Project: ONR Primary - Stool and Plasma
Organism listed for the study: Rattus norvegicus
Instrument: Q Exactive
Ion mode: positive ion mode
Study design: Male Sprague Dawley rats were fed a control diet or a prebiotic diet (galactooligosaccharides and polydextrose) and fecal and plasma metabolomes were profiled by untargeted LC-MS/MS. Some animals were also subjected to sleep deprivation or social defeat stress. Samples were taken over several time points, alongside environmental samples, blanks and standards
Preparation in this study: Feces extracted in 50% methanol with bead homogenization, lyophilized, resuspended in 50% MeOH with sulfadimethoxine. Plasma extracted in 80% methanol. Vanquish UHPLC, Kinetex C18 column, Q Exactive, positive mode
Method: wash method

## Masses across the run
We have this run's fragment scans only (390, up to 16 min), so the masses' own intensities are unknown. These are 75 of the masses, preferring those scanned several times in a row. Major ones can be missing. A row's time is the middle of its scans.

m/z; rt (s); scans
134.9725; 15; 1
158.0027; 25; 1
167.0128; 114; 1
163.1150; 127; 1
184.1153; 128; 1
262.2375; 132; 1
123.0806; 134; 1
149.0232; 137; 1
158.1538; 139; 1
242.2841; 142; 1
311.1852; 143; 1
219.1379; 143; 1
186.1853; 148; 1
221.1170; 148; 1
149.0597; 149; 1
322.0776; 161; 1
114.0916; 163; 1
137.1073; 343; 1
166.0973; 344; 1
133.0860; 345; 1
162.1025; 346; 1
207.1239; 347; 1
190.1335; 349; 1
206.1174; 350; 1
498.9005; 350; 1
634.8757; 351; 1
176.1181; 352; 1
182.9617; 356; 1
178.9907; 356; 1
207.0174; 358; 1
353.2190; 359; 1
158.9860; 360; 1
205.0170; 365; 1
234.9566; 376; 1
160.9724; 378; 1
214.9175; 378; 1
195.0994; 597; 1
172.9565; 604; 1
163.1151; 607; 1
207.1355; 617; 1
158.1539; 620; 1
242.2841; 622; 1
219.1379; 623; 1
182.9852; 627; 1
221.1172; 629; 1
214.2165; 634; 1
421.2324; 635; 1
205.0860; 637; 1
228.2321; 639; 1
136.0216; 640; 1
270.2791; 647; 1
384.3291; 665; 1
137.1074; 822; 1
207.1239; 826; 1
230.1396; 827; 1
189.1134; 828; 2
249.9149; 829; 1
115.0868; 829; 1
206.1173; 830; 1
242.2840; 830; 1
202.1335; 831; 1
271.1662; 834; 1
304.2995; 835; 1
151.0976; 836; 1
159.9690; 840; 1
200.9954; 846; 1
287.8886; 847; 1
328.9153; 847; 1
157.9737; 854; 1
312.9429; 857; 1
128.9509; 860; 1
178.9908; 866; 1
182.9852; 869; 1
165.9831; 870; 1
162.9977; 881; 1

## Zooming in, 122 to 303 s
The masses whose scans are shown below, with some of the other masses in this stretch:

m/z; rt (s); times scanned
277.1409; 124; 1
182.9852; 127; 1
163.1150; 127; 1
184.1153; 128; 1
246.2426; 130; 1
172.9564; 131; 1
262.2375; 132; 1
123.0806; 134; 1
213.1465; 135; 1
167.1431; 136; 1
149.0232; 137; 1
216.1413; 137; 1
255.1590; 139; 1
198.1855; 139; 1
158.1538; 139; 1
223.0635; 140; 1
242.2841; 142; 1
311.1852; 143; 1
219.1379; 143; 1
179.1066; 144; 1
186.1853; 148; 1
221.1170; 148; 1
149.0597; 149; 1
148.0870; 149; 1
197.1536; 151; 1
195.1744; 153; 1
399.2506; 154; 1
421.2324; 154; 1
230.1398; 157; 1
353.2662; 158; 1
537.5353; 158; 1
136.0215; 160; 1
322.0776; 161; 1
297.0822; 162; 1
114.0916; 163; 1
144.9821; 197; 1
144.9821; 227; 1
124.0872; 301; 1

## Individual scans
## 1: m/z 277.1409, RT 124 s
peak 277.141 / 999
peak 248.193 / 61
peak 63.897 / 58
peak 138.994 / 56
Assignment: Best ion formula, uncertain: C14H22NaO4+. Another ion of the same compound would help confirm this.

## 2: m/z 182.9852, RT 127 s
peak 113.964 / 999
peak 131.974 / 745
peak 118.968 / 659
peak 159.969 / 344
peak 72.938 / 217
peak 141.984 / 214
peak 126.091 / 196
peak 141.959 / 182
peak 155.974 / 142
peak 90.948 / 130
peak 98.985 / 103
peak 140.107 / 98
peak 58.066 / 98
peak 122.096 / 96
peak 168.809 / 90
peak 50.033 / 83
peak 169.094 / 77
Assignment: Likely inorganic or metal-containing ion.

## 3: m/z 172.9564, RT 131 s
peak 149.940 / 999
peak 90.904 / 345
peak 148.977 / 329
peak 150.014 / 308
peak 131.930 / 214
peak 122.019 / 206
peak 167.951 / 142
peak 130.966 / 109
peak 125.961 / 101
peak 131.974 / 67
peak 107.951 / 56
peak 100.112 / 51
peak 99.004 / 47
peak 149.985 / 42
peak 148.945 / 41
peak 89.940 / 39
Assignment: Likely inorganic or metal-containing ion.

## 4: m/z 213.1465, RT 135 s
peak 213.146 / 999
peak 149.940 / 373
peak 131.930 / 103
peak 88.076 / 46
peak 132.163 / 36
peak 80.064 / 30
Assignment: Likely inorganic or metal-containing ion. A better scan would help confirm this.

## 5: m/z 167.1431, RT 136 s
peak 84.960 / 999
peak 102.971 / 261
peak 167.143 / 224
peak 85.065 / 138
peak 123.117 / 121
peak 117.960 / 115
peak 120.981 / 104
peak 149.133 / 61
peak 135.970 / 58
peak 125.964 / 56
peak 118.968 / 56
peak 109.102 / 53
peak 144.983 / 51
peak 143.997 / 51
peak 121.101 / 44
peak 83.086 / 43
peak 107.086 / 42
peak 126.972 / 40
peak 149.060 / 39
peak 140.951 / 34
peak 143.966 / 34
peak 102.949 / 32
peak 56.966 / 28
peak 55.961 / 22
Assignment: Likely formula C11H18O ([M+H]+, ion C11H19O+). Some main peaks are unassigned, so the spectrum may be mixed.

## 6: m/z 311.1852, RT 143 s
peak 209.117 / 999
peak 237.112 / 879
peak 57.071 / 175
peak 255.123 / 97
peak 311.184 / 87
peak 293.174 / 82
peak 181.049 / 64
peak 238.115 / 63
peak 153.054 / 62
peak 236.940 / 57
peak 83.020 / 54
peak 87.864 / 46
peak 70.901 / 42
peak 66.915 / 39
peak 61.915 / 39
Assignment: Likely formula C17H26O5 ([M+H]+, ion C17H27O5+).
Fragment ions:
57.071 = C4H9+
153.054 = C8H9O3+
181.049 = C9H9O4+
209.117 = C12H17O3+
237.112 = C13H17O4+
255.123 = C13H19O5+
293.174 = C17H25O4+
311.184 = precursor

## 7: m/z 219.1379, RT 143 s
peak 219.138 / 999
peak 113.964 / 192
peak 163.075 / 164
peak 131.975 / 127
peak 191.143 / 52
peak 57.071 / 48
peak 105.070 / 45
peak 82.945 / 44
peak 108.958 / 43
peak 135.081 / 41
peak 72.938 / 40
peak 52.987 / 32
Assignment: Best ion formula, uncertain: C14H19O2+.

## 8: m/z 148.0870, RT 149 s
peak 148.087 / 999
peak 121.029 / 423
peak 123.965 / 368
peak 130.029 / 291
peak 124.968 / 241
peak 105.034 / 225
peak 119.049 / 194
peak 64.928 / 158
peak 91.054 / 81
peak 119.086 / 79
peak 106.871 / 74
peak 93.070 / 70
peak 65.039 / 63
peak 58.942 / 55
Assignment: Best ion formula, uncertain: C8H10N3+. A better scan would help confirm this. Some main peaks are unassigned, so the spectrum may be mixed.

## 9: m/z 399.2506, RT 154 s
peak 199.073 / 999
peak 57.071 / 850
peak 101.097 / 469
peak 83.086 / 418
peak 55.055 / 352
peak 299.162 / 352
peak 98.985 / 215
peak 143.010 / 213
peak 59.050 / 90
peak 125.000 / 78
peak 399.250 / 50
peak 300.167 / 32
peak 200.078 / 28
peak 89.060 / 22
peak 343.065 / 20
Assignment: [M+H]+ of C18H39O7P; best candidate, uncertain: Tri(butoxyethyl)phosphate, CCCCOCCOP(=O)(OCCOCCCC)OCCOCCCC. Class: Organic phosphoric acids and derivatives.
Fragment ions:
55.055 = C4H7+
57.071 = C4H9+
59.050 = C3H7O+
83.086 = C6H11+
98.985 = H4O4P+
101.097 = C6H13O+
125.000 = C2H6O4P+
143.010 = C2H8O5P+
199.073 = C6H16O5P+
299.162 = C12H28O6P+
399.250 = precursor
Possible structures for C18H39O7P [M+H]+ (probability):
Tri(butoxyethyl)phosphate, CCCCOCCOP(=O)(OCCOCCCC)OCCOCCCC (0.57)
other (0.43)

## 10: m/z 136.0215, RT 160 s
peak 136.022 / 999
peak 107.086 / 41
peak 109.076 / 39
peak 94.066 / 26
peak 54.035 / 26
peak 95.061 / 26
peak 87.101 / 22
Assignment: Best ion formula, uncertain: C7H6NS+. A better scan would help confirm this.

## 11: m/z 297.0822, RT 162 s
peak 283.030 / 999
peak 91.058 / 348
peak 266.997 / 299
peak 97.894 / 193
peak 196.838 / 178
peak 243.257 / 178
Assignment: Likely iron adduct ion: FeC10H25O4S+.

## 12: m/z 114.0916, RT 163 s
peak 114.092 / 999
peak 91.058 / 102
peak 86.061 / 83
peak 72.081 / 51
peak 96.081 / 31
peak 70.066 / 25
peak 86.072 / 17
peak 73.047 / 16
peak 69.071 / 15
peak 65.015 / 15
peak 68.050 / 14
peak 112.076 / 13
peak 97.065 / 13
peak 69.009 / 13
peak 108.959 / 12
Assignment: Likely formula C6H11NO ([M+H]+, ion C6H12NO+).
Fragment ions:
68.050 = C4H6N+
69.071 = C5H9+
70.066 = C4H8N+
72.081 = C4H10N+
86.061 = C4H8NO+
96.081 = C6H10N+
97.065 = C6H9O+
114.092 = precursor

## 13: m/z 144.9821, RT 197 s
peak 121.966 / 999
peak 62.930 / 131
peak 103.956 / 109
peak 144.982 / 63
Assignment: Likely inorganic or metal-containing ion.

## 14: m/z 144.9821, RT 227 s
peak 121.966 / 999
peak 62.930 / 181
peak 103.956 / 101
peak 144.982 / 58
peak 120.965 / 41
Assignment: Likely inorganic or metal-containing ion.

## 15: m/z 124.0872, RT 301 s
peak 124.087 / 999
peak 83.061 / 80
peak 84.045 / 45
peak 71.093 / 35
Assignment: Composition C6H10N3+; not identified further. A better scan would help confirm this.
Fragment ions:
83.061 = C4H7N2+
124.087 = precursor

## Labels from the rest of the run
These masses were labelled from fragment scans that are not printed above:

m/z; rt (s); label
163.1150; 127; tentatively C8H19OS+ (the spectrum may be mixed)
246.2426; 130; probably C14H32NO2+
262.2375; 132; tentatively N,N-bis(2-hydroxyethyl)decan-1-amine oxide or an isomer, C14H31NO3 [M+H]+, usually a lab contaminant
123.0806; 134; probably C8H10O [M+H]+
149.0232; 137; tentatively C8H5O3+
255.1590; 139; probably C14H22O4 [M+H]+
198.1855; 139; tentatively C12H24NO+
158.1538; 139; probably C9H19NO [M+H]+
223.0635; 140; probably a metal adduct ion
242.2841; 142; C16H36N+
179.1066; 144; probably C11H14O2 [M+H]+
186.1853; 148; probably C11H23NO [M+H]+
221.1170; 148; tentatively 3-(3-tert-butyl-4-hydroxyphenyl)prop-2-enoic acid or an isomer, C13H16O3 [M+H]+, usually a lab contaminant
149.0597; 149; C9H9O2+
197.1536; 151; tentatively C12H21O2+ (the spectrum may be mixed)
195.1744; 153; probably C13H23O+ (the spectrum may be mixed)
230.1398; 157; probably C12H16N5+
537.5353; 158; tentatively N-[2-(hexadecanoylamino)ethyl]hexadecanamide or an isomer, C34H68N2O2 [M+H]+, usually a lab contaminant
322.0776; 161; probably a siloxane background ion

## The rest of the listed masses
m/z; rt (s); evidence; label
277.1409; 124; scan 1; tentatively C14H22NaO4+
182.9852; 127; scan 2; probably an inorganic or metal-containing ion
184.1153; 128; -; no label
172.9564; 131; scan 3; probably an inorganic or metal-containing ion
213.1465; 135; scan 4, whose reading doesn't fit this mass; no label
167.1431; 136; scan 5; probably C11H18O [M+H]+ (the spectrum may be mixed)
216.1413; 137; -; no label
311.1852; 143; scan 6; probably C17H26O5 [M+H]+
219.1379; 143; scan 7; tentatively C14H19O2+
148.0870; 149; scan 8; tentatively C8H10N3+ (the spectrum may be mixed)
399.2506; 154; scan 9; tentatively Tri(butoxyethyl)phosphate, C18H39O7P [M+H]+, usually a lab contaminant
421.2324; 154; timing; probably [M+Na]+ of the molecule that gives 399.2506 (tentatively Tri(butoxyethyl)phosphate), usually a lab contaminant
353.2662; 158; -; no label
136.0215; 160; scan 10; tentatively C7H6NS+
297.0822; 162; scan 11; probably an iron adduct ion
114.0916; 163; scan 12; probably C6H11NO [M+H]+
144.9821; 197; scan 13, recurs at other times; probably an inorganic or metal-containing ion (perhaps background, or a peak's tail)
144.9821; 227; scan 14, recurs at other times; probably an inorganic or metal-containing ion (perhaps background, or a peak's tail)
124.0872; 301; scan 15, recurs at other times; probably C6H10N3+ (perhaps background, or a peak's tail)

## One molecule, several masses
- At 154 s, 2 masses probably come from one molecule, tentatively Tri(butoxyethyl)phosphate (C18H39O7P), usually a lab contaminant: 399.2506 [M+H]+ and 421.2324 [M+Na]+.